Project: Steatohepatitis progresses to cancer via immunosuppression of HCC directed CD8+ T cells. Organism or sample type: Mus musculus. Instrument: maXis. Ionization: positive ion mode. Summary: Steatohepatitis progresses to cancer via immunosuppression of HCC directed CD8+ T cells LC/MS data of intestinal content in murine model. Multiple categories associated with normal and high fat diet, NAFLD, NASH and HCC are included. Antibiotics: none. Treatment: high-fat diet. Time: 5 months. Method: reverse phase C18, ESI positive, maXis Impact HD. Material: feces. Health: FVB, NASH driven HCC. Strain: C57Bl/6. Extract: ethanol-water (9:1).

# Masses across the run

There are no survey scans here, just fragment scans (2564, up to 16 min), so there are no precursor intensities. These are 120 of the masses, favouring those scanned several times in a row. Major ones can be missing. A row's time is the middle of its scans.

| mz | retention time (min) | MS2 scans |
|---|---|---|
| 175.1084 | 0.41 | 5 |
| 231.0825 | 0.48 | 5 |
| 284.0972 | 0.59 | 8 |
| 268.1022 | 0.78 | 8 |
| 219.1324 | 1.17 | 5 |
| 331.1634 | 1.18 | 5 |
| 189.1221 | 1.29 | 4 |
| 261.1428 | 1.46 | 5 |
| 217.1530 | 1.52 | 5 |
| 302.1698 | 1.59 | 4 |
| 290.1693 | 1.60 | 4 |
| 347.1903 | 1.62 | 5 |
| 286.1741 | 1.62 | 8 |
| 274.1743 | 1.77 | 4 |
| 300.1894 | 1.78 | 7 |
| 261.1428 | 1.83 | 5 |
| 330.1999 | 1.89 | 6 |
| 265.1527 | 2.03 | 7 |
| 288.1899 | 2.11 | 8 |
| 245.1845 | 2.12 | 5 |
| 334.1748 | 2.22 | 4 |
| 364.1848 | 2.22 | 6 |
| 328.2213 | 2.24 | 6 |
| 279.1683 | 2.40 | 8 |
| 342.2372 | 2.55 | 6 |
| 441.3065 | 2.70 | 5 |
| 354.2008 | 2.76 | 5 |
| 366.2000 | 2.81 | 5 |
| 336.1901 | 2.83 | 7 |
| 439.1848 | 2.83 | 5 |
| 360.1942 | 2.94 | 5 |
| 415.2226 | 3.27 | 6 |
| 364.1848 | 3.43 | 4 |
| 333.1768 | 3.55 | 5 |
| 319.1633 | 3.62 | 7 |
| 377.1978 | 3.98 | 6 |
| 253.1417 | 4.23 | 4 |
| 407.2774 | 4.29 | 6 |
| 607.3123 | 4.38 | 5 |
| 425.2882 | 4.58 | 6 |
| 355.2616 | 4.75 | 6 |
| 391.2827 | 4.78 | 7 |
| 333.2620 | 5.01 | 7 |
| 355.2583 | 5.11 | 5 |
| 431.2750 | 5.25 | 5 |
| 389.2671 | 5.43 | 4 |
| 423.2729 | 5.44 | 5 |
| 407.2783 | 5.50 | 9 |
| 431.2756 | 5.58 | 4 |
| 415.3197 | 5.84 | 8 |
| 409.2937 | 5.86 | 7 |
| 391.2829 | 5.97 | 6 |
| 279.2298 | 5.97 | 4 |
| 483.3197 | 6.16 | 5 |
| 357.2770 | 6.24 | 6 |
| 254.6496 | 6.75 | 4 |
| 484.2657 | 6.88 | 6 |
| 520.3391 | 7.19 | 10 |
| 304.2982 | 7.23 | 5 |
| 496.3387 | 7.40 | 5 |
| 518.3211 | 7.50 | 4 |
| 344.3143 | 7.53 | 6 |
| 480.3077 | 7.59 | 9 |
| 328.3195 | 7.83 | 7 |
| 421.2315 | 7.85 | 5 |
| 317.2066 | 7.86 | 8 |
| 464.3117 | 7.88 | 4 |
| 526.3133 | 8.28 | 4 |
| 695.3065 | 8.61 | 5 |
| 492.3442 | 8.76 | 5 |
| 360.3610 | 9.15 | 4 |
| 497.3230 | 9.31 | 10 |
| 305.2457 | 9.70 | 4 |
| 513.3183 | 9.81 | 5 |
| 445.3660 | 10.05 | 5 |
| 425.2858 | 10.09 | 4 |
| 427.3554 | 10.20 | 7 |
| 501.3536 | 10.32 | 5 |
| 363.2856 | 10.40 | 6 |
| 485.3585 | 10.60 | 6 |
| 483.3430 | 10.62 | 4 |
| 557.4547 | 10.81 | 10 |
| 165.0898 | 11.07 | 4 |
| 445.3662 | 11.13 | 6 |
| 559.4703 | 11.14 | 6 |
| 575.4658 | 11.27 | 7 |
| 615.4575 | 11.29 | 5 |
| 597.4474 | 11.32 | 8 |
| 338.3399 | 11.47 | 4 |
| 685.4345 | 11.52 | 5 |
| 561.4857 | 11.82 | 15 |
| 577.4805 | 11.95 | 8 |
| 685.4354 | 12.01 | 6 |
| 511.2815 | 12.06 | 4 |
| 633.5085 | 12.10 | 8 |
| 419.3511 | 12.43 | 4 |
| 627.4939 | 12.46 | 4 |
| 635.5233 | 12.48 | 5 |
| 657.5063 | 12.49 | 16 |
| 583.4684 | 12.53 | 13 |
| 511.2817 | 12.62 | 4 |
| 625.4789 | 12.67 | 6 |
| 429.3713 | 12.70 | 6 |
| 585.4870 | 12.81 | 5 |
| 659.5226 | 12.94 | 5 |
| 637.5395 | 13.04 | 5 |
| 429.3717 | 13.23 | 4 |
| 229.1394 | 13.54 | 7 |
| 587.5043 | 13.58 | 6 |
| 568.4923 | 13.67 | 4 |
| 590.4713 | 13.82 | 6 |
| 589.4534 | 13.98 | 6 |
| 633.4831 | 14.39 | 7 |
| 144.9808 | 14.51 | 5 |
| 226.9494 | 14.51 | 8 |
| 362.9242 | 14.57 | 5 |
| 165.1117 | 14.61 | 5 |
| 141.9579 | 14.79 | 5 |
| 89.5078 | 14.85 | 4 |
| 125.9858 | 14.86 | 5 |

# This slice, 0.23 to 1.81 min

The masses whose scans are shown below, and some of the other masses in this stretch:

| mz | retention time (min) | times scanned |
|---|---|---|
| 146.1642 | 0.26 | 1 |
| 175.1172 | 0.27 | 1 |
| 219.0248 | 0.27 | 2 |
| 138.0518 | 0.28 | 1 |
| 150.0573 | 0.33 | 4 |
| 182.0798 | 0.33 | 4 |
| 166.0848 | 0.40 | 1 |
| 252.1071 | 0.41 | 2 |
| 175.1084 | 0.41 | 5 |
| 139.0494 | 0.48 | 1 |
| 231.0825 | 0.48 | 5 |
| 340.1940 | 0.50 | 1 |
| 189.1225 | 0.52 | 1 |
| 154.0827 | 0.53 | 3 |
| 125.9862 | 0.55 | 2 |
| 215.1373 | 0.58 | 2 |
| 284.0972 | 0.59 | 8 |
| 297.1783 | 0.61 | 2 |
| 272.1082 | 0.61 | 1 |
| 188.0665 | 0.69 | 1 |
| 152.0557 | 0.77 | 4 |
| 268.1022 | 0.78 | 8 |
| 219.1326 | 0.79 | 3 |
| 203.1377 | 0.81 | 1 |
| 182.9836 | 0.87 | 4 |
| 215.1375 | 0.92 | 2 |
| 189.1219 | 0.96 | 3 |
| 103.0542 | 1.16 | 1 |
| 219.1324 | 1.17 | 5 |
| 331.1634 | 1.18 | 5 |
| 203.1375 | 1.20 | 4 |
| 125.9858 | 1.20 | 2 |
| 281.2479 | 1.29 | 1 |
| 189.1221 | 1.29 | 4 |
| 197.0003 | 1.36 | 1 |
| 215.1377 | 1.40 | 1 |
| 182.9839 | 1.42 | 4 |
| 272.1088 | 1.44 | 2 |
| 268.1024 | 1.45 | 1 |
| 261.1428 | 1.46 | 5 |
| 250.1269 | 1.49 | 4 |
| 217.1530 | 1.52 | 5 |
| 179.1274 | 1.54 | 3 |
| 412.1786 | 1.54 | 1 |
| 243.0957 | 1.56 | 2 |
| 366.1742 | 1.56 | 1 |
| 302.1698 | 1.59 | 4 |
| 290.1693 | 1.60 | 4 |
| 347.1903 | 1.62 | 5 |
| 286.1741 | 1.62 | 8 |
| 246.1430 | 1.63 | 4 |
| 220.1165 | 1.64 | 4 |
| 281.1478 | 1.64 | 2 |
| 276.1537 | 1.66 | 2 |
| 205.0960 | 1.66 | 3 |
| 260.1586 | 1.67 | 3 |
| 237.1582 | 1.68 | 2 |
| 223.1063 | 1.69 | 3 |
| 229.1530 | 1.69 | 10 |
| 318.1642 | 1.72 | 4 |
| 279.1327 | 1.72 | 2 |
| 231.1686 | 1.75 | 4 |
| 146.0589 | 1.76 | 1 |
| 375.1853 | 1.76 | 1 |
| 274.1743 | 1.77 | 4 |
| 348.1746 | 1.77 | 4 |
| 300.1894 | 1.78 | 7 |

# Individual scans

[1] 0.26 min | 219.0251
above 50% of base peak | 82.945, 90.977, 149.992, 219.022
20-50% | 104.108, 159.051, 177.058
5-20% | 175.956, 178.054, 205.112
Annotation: Likely inorganic or metal-containing ion. A better scan would help confirm this. Estimated probability 0.78.

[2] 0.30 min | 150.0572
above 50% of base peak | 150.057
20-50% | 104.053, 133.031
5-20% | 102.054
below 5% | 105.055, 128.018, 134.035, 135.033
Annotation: C5H11NO2S, seen as [M+H]+; assigned to Methionine, CSCCC(N)C(=O)O. Estimated probability 0.91. Likely class: Carboxylic acids and derivatives.
Fragment ions:
- 102.054 C4H8NO2+ (loss of CH4S)
- 104.053 C4H10NS+ (loss of CH2O2)
- 133.031 C5H9O2S+ (loss of NH3)
- 150.057 C5H12NO2S+ precursor
Chance of each structure for C5H11NO2S [M+H]+:
- Methionine, CSCCC(N)C(=O)O (91%)
- none of these (9%)

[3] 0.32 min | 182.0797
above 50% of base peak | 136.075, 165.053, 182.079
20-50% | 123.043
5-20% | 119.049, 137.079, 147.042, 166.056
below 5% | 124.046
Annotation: Level 2: Tyrosine | C9H11NO3 | [M+H]+ | NC(Cc1ccc(O)cc1)C(=O)O. Compound class: Organic acids and derivatives / Carboxylic acids and derivatives.
Fragment ions:
- 119.049 C8H7O+ (loss of CH5NO2)
- 123.043 C7H7O2+ (loss of C2H5NO)
- 136.075 C8H10NO+ (loss of CH2O2)
- 147.042 C9H7O2+ (loss of H2O + NH3)
- 165.053 C9H9O3+ (loss of NH3)
- 182.079 C9H12NO3+ precursor

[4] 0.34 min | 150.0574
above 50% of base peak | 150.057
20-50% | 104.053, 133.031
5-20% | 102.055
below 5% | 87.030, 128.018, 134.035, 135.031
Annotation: C5H11NO2S, seen as [M+H]+; assigned to Methionine, CSCCC(N)C(=O)O. Estimated probability 0.91. Likely class: Carboxylic acids and derivatives.
Fragment ions:
- 102.055 C4H8NO2+ (loss of CH4S)
- 104.053 C4H10NS+ (loss of CH2O2)
- 133.031 C5H9O2S+ (loss of NH3)
- 150.057 C5H12NO2S+ precursor
Chance of each structure for C5H11NO2S [M+H]+:
- Methionine, CSCCC(N)C(=O)O (91%)
- none of these (9%)

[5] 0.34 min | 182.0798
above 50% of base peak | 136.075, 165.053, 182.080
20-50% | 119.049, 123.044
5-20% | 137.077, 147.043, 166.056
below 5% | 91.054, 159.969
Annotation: [M+H]+ of Tyrosine (C9H11NO3); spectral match. NC(Cc1ccc(O)cc1)C(=O)O Isomers are not excluded. (Organic acids and derivatives > Carboxylic acids and derivatives).
Fragment ions:
- 91.054 C7H7+ (loss of C2H5NO3)
- 119.049 C8H7O+ (loss of CH5NO2)
- 123.044 C7H7O2+ (loss of C2H5NO)
- 136.075 C8H10NO+ (loss of CH2O2)
- 147.043 C9H7O2+ (loss of H2O + NH3)
- 165.053 C9H9O3+ (loss of NH3)
- 182.080 C9H12NO3+ precursor

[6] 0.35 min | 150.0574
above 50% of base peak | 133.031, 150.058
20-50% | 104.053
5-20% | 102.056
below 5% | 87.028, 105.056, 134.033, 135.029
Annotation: C5H11NO2S, seen as [M+H]+; assigned to Methionine, CSCCC(N)C(=O)O. Estimated probability 0.91. Likely class: Carboxylic acids and derivatives.
Fragment ions:
- 102.056 C4H8NO2+ (loss of CH4S)
- 104.053 C4H10NS+ (loss of CH2O2)
- 133.031 C5H9O2S+ (loss of NH3)
- 150.058 C5H12NO2S+ precursor
Chance of each structure for C5H11NO2S [M+H]+:
- Methionine, CSCCC(N)C(=O)O (91%)
- none of these (9%)

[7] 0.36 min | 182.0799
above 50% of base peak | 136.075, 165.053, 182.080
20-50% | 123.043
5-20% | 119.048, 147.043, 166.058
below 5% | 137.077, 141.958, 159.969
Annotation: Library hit: Tyrosine; C9H11NO3; [M+H]+; NC(Cc1ccc(O)cc1)C(=O)O. No standard was run, so an isomer is possible. Compound class: Carboxylic acids and derivatives.
Fragment ions:
- 119.048 C8H7O+ (loss of CH5NO2)
- 123.043 C7H7O2+ (loss of C2H5NO)
- 136.075 C8H10NO+ (loss of CH2O2)
- 147.043 C9H7O2+ (loss of H2O + NH3)
- 165.053 C9H9O3+ (loss of NH3)
- 182.080 C9H12NO3+ precursor

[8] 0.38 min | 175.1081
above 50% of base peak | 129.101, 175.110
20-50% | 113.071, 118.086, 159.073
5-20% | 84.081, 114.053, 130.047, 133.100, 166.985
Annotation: Mass differences fit CH2O2 to 129.101. Candidate ion formulas, none certain: C7H15N2O3+ 0.57. If right, neutral C7H14N2O3, [M+H]+. Assuming C7H15N2O3+: fragment formulas: 129.101 C6H13N2O+, 118.086 C5H12NO2+, 113.071 C5H9N2O+, 84.081 C5H10N+.

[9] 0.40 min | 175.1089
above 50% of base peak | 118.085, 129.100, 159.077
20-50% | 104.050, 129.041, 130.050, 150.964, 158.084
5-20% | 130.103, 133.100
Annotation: Mass differences fit C2H7N to 130.050. By mass alone: 133.100 C10H13+.

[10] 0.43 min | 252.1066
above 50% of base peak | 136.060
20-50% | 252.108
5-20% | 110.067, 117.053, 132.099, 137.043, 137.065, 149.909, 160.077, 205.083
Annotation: Likely formula C10H13N5O3 ([M+H]+, ion C10H14N5O3+). A better scan would help confirm this. Estimated probability 0.85.
Fragment ions:
- 117.053 C5H9O3+ (loss of C5H5N5)
- 136.060 C5H6N5+ (loss of C5H8O3)
- 252.108 C10H14N5O3+ precursor
Chance of each structure for C10H13N5O3 [M+H]+:
- cordycepin, Nc1ncnc2c1ncn2C1OC(CO)CC1O (16%)
- 5'-deoxyadenosine, CC1OC(n2cnc3c(N)ncnc32)C(O)C1O (4%)
- Deoxyadenosine, Nc1ncnc2c1ncn2C1CC(O)C(CO)O1 (3%)
- none of these (77%)

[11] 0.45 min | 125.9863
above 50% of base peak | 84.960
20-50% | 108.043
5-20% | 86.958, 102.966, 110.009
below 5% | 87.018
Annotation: Probably not a sample metabolite as such: calcium adduct ion, CaC3H4NO2+. Estimated probability 0.65.

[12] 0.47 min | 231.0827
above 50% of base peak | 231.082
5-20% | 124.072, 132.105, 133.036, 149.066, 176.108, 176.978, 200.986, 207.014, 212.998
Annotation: Best ion formula, uncertain: C8H16NaO6+. Another ion of the same compound would help confirm this.

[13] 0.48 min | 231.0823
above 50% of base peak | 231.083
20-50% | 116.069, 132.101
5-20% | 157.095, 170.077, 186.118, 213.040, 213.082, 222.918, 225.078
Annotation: Best ion formula, uncertain: C8H16NaO6+. Another ion of the same compound would help confirm this.

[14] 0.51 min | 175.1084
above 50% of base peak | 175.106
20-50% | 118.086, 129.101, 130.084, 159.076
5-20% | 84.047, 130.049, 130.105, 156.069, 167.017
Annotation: Likely formula C7H14N2O3 ([M+H]+, ion C7H15N2O3+). A better scan would help confirm this. Estimated probability 0.83.
Fragment ions:
- 118.086 C5H12NO2+ (loss of C2H3NO)
- 129.101 C6H13N2O+ (loss of CH2O2)
- 130.049 C5H8NO3+ (loss of C2H7N)
- 130.084 C6H12NO2+ (loss of CH3NO)
- 159.076 C6H11N2O3+ (loss of CH4)
- 175.106 C7H15N2O3+ precursor
Chance of each structure for C7H14N2O3 [M+H]+:
- Gly-Val, CC(C)C(NC(=O)CN)C(=O)O (13%)
- none of these (87%)

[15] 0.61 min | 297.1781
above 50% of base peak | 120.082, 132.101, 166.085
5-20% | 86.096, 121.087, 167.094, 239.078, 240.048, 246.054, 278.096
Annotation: Ion formula C15H25N2O4+; adduct and structure open. Estimated probability 0.99. Likely class: Carboxylic acids and derivatives.
Fragment ions:
- 86.096 C5H12N+
- 120.082 C8H10N+ (loss of C7H15NO4)
- 132.101 C6H14NO2+ (loss of C9H11NO2)
- 166.085 C9H12NO2+ (loss of C6H13NO2)

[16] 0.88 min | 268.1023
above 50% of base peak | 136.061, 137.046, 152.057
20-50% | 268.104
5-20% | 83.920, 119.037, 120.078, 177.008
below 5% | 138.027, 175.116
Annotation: Likely formula C10H13N5O4 ([M+H]+, ion C10H14N5O4+). Estimated probability 0.95. Likely class: Purine nucleosides.
Fragment ions:
- 136.061 C5H6N5+ (loss of C5H8O4)
- 137.046 C5H5N4O+ (loss of C5H9NO3)
- 152.057 C5H6N5O+ (loss of C5H8O3)
- 268.104 C10H14N5O4+ precursor
Chance of each structure for C10H13N5O4 [M+H]+:
- 2'-Deoxyguanosine, N=c1nc(O)c2ncn(C3CC(O)C(CO)O3)c2[nH]1 (14%)
- none of these (86%)

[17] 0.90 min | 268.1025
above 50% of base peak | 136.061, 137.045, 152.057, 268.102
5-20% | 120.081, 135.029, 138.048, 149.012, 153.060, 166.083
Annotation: Likely formula C10H13N5O4 ([M+H]+, ion C10H14N5O4+). Estimated probability 0.94. Likely class: Purine nucleosides.
Fragment ions:
- 120.081 C8H10N+ (loss of C2H4N4O4)
- 135.029 C5H3N4O+ (loss of C5H11NO3)
- 136.061 C5H6N5+ (loss of C5H8O4)
- 137.045 C5H5N4O+ (loss of C5H9NO3)
- 152.057 C5H6N5O+ (loss of C5H8O3)
- 268.102 C10H14N5O4+ precursor
Chance of each structure for C10H13N5O4 [M+H]+:
- 2'-Deoxyguanosine, N=c1nc(O)c2ncn(C3CC(O)C(CO)O3)c2[nH]1 (14%)
- none of these (86%)

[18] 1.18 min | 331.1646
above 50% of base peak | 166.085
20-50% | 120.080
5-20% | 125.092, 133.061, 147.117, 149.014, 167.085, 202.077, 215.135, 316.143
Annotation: Ion formula C18H23N2O4+; adduct and structure open. Estimated probability 0.95. Likely class: Carboxylic acids and derivatives.
Fragment ions:
- 120.080 C8H10N+
- 133.061 C4H9N2O3+ (loss of C14H14O)
- 166.085 C9H12NO2+ (loss of C9H11NO2)

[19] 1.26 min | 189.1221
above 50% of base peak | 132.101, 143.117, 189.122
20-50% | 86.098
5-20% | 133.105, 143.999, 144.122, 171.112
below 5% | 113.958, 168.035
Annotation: Gly-Leu, C8H16N2O3, [M+H]+, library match (level 2). SMILES CC(C)CC(NC(=O)CN)C(=O)O A positional isomer or stereoisomer could give the same spectrum. Class: Organic acids and derivatives / Carboxylic acids and derivatives.
Fragment ions:
- 132.101 C6H14NO2+ (loss of C2H3NO)
- 143.117 C7H15N2O+ (loss of CH2O2)
- 171.112 C8H15N2O2+ (loss of H2O)
- 189.122 C8H17N2O3+ precursor

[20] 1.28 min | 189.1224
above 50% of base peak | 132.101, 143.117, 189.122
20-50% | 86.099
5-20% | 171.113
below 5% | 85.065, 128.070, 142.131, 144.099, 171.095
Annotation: Likely formula C8H16N2O3 ([M+H]+, ion C8H17N2O3+). Estimated probability 0.92. Likely class: Carboxylic acids and derivatives.
Fragment ions:
- 132.101 C6H14NO2+ (loss of C2H3NO)
- 143.117 C7H15N2O+ (loss of CH2O2)
- 171.113 C8H15N2O2+ (loss of H2O)
- 189.122 C8H17N2O3+ precursor
Chance of each structure for C8H16N2O3 [M+H]+:
- Gly-Ile, CCC(C)C(NC(=O)CN)C(=O)O (15%)
- Gly-Leu, CC(C)CC(NC(=O)CN)C(=O)O (12%)
- none of these (73%)

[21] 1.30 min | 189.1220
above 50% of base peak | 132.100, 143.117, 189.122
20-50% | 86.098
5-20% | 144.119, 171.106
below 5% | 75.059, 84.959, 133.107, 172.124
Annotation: Putatively Gly-Leu (C8H16N2O3, [M+H]+): CC(C)CC(NC(=O)CN)C(=O)O A positional isomer or stereoisomer could give the same spectrum. Belongs to Organic acids and derivatives > Carboxylic acids and derivatives.
Fragment ions:
- 132.100 C6H14NO2+ (loss of C2H3NO)
- 143.117 C7H15N2O+ (loss of CH2O2)
- 189.122 C8H17N2O3+ precursor

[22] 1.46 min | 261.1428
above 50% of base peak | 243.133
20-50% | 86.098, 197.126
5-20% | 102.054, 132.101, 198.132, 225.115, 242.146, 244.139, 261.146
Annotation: Likely formula C11H20N2O5 ([M+H]+, ion C11H21N2O5+). Estimated probability 0.94. Likely class: Carboxylic acids and derivatives.
Fragment ions:
- 102.054 C4H8NO2+ (loss of C7H13NO3)
- 132.101 C6H14NO2+ (loss of C5H7NO3)
- 197.126 C10H17N2O2+ (loss of CH2O2 + H2O)
- 243.133 C11H19N2O4+ (loss of H2O)
- 261.146 C11H21N2O5+ precursor
Chance of each structure for C11H20N2O5 [M+H]+:
- Glu-Leu, CC(C)CC(NC(=O)C(N)CCC(=O)O)C(=O)O (17%)
- glutamylisoleucine, CCC(C)C(NC(=O)C(N)CCC(=O)O)C(=O)O (14%)
- gamma-Glutamylleucine, CC(C)CC(NC(=O)CCC(N)C(=O)O)C(=O)O (5%)
- none of these (64%)

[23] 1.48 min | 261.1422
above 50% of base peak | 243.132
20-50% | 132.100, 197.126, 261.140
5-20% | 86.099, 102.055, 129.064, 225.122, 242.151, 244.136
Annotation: Likely formula C11H20N2O5 ([M+H]+, ion C11H21N2O5+). Estimated probability 0.94. Likely class: Carboxylic acids and derivatives.
Fragment ions:
- 102.055 C4H8NO2+ (loss of C7H13NO3)
- 129.064 C5H9N2O2+ (loss of C6H12O3)
- 132.100 C6H14NO2+ (loss of C5H7NO3)
- 197.126 C10H17N2O2+ (loss of CH2O2 + H2O)
- 225.122 C11H17N2O3+ (loss of 2 H2O)
- 243.132 C11H19N2O4+ (loss of H2O)
Chance of each structure for C11H20N2O5 [M+H]+:
- Glu-Leu, CC(C)CC(NC(=O)C(N)CCC(=O)O)C(=O)O (17%)
- glutamylisoleucine, CCC(C)C(NC(=O)C(N)CCC(=O)O)C(=O)O (14%)
- gamma-Glutamylleucine, CC(C)CC(NC(=O)CCC(N)C(=O)O)C(=O)O (5%)
- none of these (64%)

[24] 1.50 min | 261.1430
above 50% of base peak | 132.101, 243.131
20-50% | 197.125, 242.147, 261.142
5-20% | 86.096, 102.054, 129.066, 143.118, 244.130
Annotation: Likely formula C11H20N2O5 ([M+H]+, ion C11H21N2O5+). Estimated probability 0.93. Likely class: Carboxylic acids and derivatives.
Fragment ions:
- 86.096 C5H12N+ (loss of C6H9NO5)
- 102.054 C4H8NO2+ (loss of C7H13NO3)
- 129.066 C5H9N2O2+ (loss of C6H12O3)
- 132.101 C6H14NO2+ (loss of C5H7NO3)
- 143.118 C7H15N2O+ (loss of C4H6O4)
- 243.131 C11H19N2O4+ (loss of H2O)
- 261.142 C11H21N2O5+ precursor
Chance of each structure for C11H20N2O5 [M+H]+:
- Glu-Leu, CC(C)CC(NC(=O)C(N)CCC(=O)O)C(=O)O (17%)
- glutamylisoleucine, CCC(C)C(NC(=O)C(N)CCC(=O)O)C(=O)O (14%)
- gamma-Glutamylleucine, CC(C)CC(NC(=O)CCC(N)C(=O)O)C(=O)O (5%)
- none of these (64%)

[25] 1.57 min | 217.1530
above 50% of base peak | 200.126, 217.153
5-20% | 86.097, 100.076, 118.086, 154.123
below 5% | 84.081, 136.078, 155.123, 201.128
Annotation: Likely formula C10H20N2O3 ([M+H]+, ion C10H21N2O3+). Estimated probability 0.95. Likely class: Carboxylic acids and derivatives.
Fragment ions:
- 84.081 C5H10N+ (loss of C5H11NO3)
- 86.097 C5H12N+ (loss of C5H9NO3)
- 100.076 C5H10NO+ (loss of C5H11NO2)
- 118.086 C5H12NO2+ (loss of C5H9NO)
- 154.123 C9H16NO+ (loss of CH5NO2)
- 200.126 C10H18NO3+ (loss of NH3)
- 217.153 C10H21N2O3+ precursor
Chance of each structure for C10H20N2O3 [M+H]+:
- 2-(5-aminopentanoylamino)-3-methylbutanoic acid, CC(C)C(NC(=O)CCCCN)C(=O)O (14%)
- none of these (86%)

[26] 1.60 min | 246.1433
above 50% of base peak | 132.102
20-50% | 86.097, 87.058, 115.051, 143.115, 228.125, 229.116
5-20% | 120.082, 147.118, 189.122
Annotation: Likely formula C10H19N3O4 ([M+H]+, ion C10H20N3O4+). Estimated probability 0.91. Likely class: Carboxylic acids and derivatives.
Fragment ions:
- 86.097 C5H12N+ (loss of C5H8N2O4)
- 115.051 C4H7N2O2+ (loss of C6H13NO2)
- 132.102 C6H14NO2+ (loss of C4H6N2O2)
- 189.122 C8H17N2O3+ (loss of C2H3NO)
- 229.116 C10H17N2O4+ (loss of NH3)
Chance of each structure for C10H19N3O4 [M+H]+:
- Gly-Gly-Leu, CC(C)CC(NC(=O)CNC(=O)CN)C(=O)O (14%)
- Gly-Gly-Ile, CCC(C)C(NC(=O)CNC(=O)CN)C(=O)O (8%)
- 2-[[2-[(2-aminoacetyl)amino]acetyl]amino]hexanoic acid, CCCCC(NC(=O)CNC(=O)CN)C(=O)O (3%)
- none of these (75%)

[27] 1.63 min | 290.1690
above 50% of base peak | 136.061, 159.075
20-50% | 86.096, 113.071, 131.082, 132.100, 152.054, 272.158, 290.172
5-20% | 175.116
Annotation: Likely formula C12H23N3O5 ([M+H]+, ion C12H24N3O5+). Estimated probability 0.95.
Fragment ions:
- 86.096 C5H12N+
- 113.071 C5H9N2O+ (loss of C7H15NO4)
- 131.082 C5H11N2O2+ (loss of C7H13NO3)
- 132.100 C6H14NO2+ (loss of C6H10N2O3)
- 152.054 C4H10NO5+ (loss of C8H14N2)
- 159.075 C6H11N2O3+ (loss of C6H13NO2)
- 272.158 C12H22N3O4+ (loss of H2O)
- 290.172 C12H24N3O5+ precursor

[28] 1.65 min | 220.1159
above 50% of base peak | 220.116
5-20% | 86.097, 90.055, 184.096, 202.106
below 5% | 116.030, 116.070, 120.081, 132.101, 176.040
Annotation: Ion formula C9H18NO5+; adduct and structure open. Estimated probability 0.93.
Fragment ions:
- 86.097 C5H12N+ (loss of C4H6O5)
- 90.055 C3H8NO2+ (loss of C6H10O3)
- 116.070 C5H10NO2+ (loss of C4H8O3)
- 120.081 C8H10N+
- 132.101 C6H14NO2+ (loss of C3H4O3)
- 184.096 C9H14NO3+ (loss of 2 H2O)
- 202.106 C9H16NO4+ (loss of H2O)
- 220.116 C9H18NO5+ precursor
Chance of each structure for C9H17NO5 [M+H]+:
- pantothenic acid, CC(C)(CO)C(O)C(=O)NCCC(=O)O (35%)
- Hyacinthacine c4, CC1C(O)C(O)C2C(O)C(O)C(CO)N12 (6%)
- none of these (59%)

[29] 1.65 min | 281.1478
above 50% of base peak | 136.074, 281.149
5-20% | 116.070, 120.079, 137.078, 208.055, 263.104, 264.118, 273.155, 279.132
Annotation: Likely formula C14H20N2O4 ([M+H]+, ion C14H21N2O4+). Estimated probability 0.96. Likely class: Carboxylic acids and derivatives.
Fragment ions:
- 116.070 C5H10NO2+ (loss of C9H11NO2)
- 120.079 C8H10N+ (loss of C6H11NO4)
- 136.074 C8H10NO+ (loss of C6H11NO3)
- 281.149 C14H21N2O4+ precursor
Chance of each structure for C14H20N2O4 [M+H]+:
- Tyrosyl-Valine, CC(C)C(NC(=O)C(N)Cc1ccc(O)cc1)C(=O)O (22%)
- CCCC(NC(=O)C(N)Cc1ccc(O)cc1)C(=O)O (in silico) (4%)
- none of these (74%)

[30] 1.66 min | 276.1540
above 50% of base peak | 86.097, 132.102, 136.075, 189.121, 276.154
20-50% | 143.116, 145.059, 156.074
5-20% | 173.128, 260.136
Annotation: Likely formula C11H21N3O5 ([M+H]+, ion C11H22N3O5+). Estimated probability 0.99.
Fragment ions:
- 86.097 C5H12N+ (loss of C6H10N2O5)
- 132.102 C6H14NO2+ (loss of C5H8N2O3)
- 136.075 C8H10NO+
- 143.116 C7H15N2O+ (loss of C4H7NO4)
- 145.059 C5H9N2O3+ (loss of C6H13NO2)
- 156.074 C6H10N3O2+ (loss of C5H12O3)
- 173.128 C8H17N2O2+ (loss of C3H5NO3)
- 189.121 C8H17N2O3+ (loss of C3H5NO2)
- 276.154 C11H22N3O5+ precursor
Chance of each structure for C11H21N3O5 [M+H]+:
- Ser-Gly-Ile, CCC(C)C(NC(=O)CNC(=O)C(N)CO)C(=O)O (8%)
- Ser-Gly-Leu, CC(C)CC(NC(=O)CNC(=O)C(N)CO)C(=O)O (4%)
- none of these (88%)

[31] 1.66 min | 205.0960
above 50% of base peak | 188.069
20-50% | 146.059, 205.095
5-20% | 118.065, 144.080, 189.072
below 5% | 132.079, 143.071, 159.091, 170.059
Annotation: Neutral formula C11H12N2O2 ([M+H]+); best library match Tryptophan, SMILES NC(Cc1c[nH]c2ccccc12)C(=O)O. The spectrum does not separate it from O=C(O)CNCc1c[nH]c2ccccc12. Compound class: Indoles and derivatives.
Fragment ions:
- 118.065 C8H8N+ (loss of C3H5NO2)
- 132.079 C9H10N+ (loss of C2H3NO2)
- 144.080 C10H10N+ (loss of CH3NO2)
- 146.059 C9H8NO+ (loss of C2H5NO)
- 159.091 C10H11N2+ (loss of CH2O2)
- 170.059 C11H8NO+ (loss of H2O + NH3)
- 188.069 C11H10NO2+ (loss of NH3)
- 205.095 C11H13N2O2+ precursor

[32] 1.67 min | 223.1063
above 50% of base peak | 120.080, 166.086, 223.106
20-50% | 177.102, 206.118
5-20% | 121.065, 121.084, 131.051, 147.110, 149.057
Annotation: [M+H]+ of C11H14N2O3: Glycyl-phenylalanine, NCC(=O)NC(Cc1ccccc1)C(=O)O, or an isomer much like it. Estimated probability 0.92. Likely class: Carboxylic acids and derivatives.
Fragment ions:
- 120.080 C8H10N+ (loss of C3H5NO3)
- 121.065 C8H9O+ (loss of C3H6N2O2)
- 166.086 C9H12NO2+ (loss of C2H3NO)
- 177.102 C10H13N2O+ (loss of CH2O2)
- 223.106 C11H15N2O3+ precursor

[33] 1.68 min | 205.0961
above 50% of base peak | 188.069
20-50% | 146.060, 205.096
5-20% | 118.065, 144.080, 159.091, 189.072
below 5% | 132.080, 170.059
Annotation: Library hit: Tryptophan; C11H12N2O2; [M+H]+; NC(Cc1c[nH]c2ccccc12)C(=O)O. The spectrum does not separate it from O=C(O)CNCc1c[nH]c2ccccc12. Belongs to Indoles and derivatives.
Fragment ions:
- 118.065 C8H8N+ (loss of C3H5NO2)
- 132.080 C9H10N+ (loss of C2H3NO2)
- 144.080 C10H10N+ (loss of CH3NO2)
- 146.060 C9H8NO+ (loss of C2H5NO)
- 159.091 C10H11N2+ (loss of CH2O2)
- 170.059 C11H8NO+ (loss of H2O + NH3)
- 188.069 C11H10NO2+ (loss of NH3)
- 205.096 C11H13N2O2+ precursor

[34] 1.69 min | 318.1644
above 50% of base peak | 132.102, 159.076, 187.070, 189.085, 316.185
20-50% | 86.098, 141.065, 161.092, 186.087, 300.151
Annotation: Likely formula C13H23N3O6 ([M+H]+, ion C13H24N3O6+). Estimated probability 0.97.
Fragment ions:
- 132.102 C6H14NO2+ (loss of C7H10N2O4)
- 141.065 C6H9N2O2+ (loss of C7H15NO4)
- 159.076 C6H11N2O3+ (loss of C7H13NO3)
- 161.092 C6H13N2O3+ (loss of C7H11NO3)
- 186.087 C7H12N3O3+ (loss of C6H12O3)
- 187.070 C7H11N2O4+ (loss of C6H13NO2)
- 189.085 C7H13N2O4+ (loss of C6H11NO2)

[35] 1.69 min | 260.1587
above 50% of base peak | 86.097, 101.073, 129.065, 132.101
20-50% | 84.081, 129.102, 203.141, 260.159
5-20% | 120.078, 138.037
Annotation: Likely formula C11H21N3O4 ([M+H]+, ion C11H22N3O4+). Estimated probability 0.92. Likely class: Carboxylic acids and derivatives.
Fragment ions:
- 84.081 C5H10N+ (loss of C6H12N2O4)
- 86.097 C5H12N+ (loss of C6H10N2O4)
- 129.065 C5H9N2O2+ (loss of C6H13NO2)
- 129.102 C6H13N2O+ (loss of C5H9NO3)
- 132.101 C6H14NO2+ (loss of C5H8N2O2)
- 260.159 C11H22N3O4+ precursor

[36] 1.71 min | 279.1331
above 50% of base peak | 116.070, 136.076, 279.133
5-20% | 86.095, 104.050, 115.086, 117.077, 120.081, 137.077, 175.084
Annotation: Level 3: C14H18N2O4 | [M+H]+ | tyrosyl-proline or isomer | NC(Cc1ccc(O)cc1)C(=O)N1CCCC1C(=O)O. (Organic acids and derivatives / Carboxylic acids and derivatives).
Fragment ions:
- 86.095 C5H12N+ (loss of C9H7NO4)
- 104.050 C7H6N+ (loss of C7H13NO4)
- 116.070 C5H10NO2+ (loss of C9H9NO2)
- 120.081 C8H10N+ (loss of C6H9NO4)
- 136.076 C8H10NO+ (loss of C6H9NO3)
- 279.133 C14H19N2O4+ precursor

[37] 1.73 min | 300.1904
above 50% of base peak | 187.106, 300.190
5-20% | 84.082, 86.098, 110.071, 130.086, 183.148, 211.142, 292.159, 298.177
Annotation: Likely formula C14H25N3O4 ([M+H]+, ion C14H26N3O4+). Estimated probability 0.94.
Fragment ions:
- 110.071 C5H8N3+ (loss of C9H18O4)
- 130.086 C6H12NO2+ (loss of C8H14N2O2)
- 183.148 C10H19N2O+ (loss of C4H7NO3)
- 187.106 C8H15N2O3+ (loss of C6H11NO)
- 211.142 C11H19N2O2+ (loss of C3H7NO2)
- 300.190 C14H26N3O4+ precursor
Chance of each structure for C14H25N3O4 [M+H]+:
- Ile-Pro-Ala, CCC(C)C(N)C(=O)N1CCCC1C(=O)NC(C)C(=O)O (38%)
- Leu-Pro-Ala, CC(C)CC(N)C(=O)N1CCCC1C(=O)NC(C)C(=O)O (18%)
- none of these (44%)

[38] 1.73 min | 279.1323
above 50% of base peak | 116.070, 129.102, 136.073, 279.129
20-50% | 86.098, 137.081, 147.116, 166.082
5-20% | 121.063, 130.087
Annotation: Ion formula C12H20N2NaO4+; adduct and structure open. Another ion of the same compound would help confirm this. Estimated probability 0.92.
Fragment ions:
- 116.070 C5H10NO2+ (loss of C7H10NNaO2)
- 129.102 C6H13N2O+ (loss of C6H7NaO3)
- 136.073 C6H11NNaO+ (loss of C6H9NO3)
- 137.081 C5H13O4+ (loss of C7H7N2Na)
- 147.116 C11H15+ (loss of CH5N2NaO4)
- 166.082 C7H13NNaO2+ (loss of C5H7NO2)
- 279.129 C12H20N2NaO4+ precursor

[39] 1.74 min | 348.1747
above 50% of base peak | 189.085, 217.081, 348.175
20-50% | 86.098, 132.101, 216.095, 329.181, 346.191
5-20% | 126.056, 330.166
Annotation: Likely formula C14H25N3O7 ([M+H]+, ion C14H26N3O7+). Estimated probability 0.94.
Fragment ions:
- 132.101 C6H14NO2+
- 189.085 C7H13N2O4+ (loss of C7H13NO3)
- 216.095 C8H14N3O4+ (loss of C6H12O3)
- 217.081 C8H13N2O5+ (loss of C6H13NO2)
- 330.166 C14H24N3O6+ (loss of H2O)
- 348.175 C14H26N3O7+ precursor

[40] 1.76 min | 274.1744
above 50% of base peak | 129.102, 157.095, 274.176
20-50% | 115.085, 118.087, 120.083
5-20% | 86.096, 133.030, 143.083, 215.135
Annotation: Likely formula C12H23N3O4 ([M+H]+, ion C12H24N3O4+). Estimated probability 0.94.
Fragment ions:
- 86.096 C5H12N+ (loss of C7H12N2O4)
- 115.085 C5H11N2O+ (loss of C7H13NO3)
- 118.087 C5H12NO2+ (loss of C7H12N2O2)
- 129.102 C6H13N2O+ (loss of C6H11NO3)
- 157.095 C7H13N2O2+ (loss of C5H11NO2)
- 274.176 C12H24N3O4+ precursor

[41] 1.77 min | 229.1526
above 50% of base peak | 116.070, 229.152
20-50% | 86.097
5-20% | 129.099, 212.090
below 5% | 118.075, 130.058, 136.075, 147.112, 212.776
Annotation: Likely formula C11H20N2O3 ([M+H]+, ion C11H21N2O3+). Estimated probability 0.94. Likely class: Carboxylic acids and derivatives.
Fragment ions:
- 86.097 C5H12N+ (loss of C6H9NO3)
- 116.070 C5H10NO2+ (loss of C6H11NO)
- 136.075 C8H10NO+
- 147.112 C6H15N2O2+ (loss of C5H6O)
- 229.152 C11H21N2O3+ precursor
Chance of each structure for C11H20N2O3 [M+H]+:
- H-Ile-Pro-OH, CCC(C)C(N)C(=O)N1CCCC1C(=O)O (17%)
- Leucylproline, CC(C)CC(N)C(=O)N1CCCC1C(=O)O (14%)
- none of these (69%)

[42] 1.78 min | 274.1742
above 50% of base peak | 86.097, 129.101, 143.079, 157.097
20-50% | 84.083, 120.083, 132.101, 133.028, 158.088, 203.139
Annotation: Likely formula C12H23N3O4 ([M+H]+, ion C12H24N3O4+). Estimated probability 0.95.
Fragment ions:
- 86.097 C5H12N+ (loss of C7H12N2O4)
- 129.101 C6H13N2O+ (loss of C6H11NO3)
- 132.101 C6H14NO2+ (loss of C6H10N2O2)
- 133.028 C8H5O2+
- 157.097 C7H13N2O2+ (loss of C5H11NO2)
- 203.139 C9H19N2O3+ (loss of C3H5NO)

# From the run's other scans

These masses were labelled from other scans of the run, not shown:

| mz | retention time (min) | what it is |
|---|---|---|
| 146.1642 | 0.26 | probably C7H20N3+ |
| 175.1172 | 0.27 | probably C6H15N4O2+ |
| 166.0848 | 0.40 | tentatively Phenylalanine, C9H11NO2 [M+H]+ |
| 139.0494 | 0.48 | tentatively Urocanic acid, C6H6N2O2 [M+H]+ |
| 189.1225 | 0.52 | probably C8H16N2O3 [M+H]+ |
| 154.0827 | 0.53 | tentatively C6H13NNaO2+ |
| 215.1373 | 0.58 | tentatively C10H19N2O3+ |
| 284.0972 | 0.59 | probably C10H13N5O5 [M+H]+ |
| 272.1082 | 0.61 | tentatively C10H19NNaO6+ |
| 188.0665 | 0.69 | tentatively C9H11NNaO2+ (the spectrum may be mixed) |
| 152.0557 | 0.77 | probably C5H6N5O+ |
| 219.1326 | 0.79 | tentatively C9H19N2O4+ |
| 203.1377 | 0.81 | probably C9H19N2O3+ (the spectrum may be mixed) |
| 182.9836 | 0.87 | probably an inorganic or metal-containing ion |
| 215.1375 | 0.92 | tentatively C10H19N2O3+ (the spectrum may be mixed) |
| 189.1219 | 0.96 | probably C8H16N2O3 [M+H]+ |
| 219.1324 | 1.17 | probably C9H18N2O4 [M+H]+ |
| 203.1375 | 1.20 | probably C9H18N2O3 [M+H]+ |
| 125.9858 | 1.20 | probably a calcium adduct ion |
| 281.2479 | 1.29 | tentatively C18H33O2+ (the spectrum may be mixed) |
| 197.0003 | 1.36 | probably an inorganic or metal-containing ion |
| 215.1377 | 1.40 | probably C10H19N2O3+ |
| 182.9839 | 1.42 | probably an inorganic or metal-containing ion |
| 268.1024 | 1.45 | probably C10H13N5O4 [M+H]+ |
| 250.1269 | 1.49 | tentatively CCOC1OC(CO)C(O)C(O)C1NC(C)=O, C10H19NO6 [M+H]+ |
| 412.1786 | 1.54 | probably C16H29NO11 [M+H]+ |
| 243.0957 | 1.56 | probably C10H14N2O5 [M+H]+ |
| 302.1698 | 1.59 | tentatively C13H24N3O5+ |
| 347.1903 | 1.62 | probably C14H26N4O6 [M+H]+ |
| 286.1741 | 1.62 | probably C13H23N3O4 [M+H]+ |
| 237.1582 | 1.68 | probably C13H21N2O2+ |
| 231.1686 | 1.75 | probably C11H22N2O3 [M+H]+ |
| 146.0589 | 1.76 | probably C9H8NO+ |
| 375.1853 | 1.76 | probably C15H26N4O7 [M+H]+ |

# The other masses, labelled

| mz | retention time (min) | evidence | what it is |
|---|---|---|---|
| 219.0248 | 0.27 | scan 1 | probably an inorganic or metal-containing ion |
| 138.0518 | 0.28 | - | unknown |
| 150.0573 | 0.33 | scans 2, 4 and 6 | Methionine, C5H11NO2S [M+H]+ |
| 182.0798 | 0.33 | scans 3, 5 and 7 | putatively Tyrosine, C9H11NO3 [M+H]+ |
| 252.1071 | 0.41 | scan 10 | probably C10H13N5O3 [M+H]+ |
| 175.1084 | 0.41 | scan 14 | probably C7H14N2O3 [M+H]+ |
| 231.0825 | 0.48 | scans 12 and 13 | tentatively C8H16NaO6+ |
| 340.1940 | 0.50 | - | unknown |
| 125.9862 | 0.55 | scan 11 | probably a calcium adduct ion |
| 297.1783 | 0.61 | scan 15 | C15H25N2O4+ |
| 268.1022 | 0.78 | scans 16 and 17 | probably C10H13N5O4 [M+H]+ |
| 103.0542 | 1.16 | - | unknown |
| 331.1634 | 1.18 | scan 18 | C18H23N2O4+ |
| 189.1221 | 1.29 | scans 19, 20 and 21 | putatively Gly-Leu or an isomer, C8H16N2O3 [M+H]+ |
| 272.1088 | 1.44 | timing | probably [M+Na]+ of the molecule that gives 250.1269 (tentatively CCOC1OC(CO)C(O)C(O)C1NC(C)=O) |
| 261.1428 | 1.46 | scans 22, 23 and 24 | probably C11H20N2O5 [M+H]+ |
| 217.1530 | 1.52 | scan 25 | probably C10H20N2O3 [M+H]+ |
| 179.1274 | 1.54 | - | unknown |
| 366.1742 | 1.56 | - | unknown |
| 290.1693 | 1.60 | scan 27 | probably C12H23N3O5 [M+H]+ |
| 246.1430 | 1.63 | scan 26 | probably C10H19N3O4 [M+H]+ |
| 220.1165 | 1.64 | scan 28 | C9H18NO5+ |
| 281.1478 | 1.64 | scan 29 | probably C14H20N2O4 [M+H]+ |
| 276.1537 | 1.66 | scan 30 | probably C11H21N3O5 [M+H]+ |
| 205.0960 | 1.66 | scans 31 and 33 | putatively Tryptophan or an isomer, C11H12N2O2 [M+H]+ |
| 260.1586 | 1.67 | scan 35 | probably C11H21N3O4 [M+H]+ |
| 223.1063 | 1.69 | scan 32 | Glycyl-phenylalanine or an isomer, C11H14N2O3 [M+H]+ |
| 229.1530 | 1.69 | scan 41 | probably C11H20N2O3 [M+H]+ |
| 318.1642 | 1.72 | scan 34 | probably C13H23N3O6 [M+H]+ |
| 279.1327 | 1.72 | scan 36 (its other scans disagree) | tentatively tyrosyl-proline or an isomer, C14H18N2O4 [M+H]+ |
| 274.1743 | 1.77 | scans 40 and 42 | probably C12H23N3O4 [M+H]+ |
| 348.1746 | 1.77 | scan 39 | probably C14H25N3O7 [M+H]+ |
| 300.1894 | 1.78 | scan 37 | probably C14H25N3O4 [M+H]+ |

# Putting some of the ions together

- At 1.49 min, 2 masses probably come from one molecule, tentatively CCOC1OC(CO)C(O)C(O)C1NC(C)=O (C10H19NO6): 250.1269 [M+H]+ and 272.1088 [M+Na]+.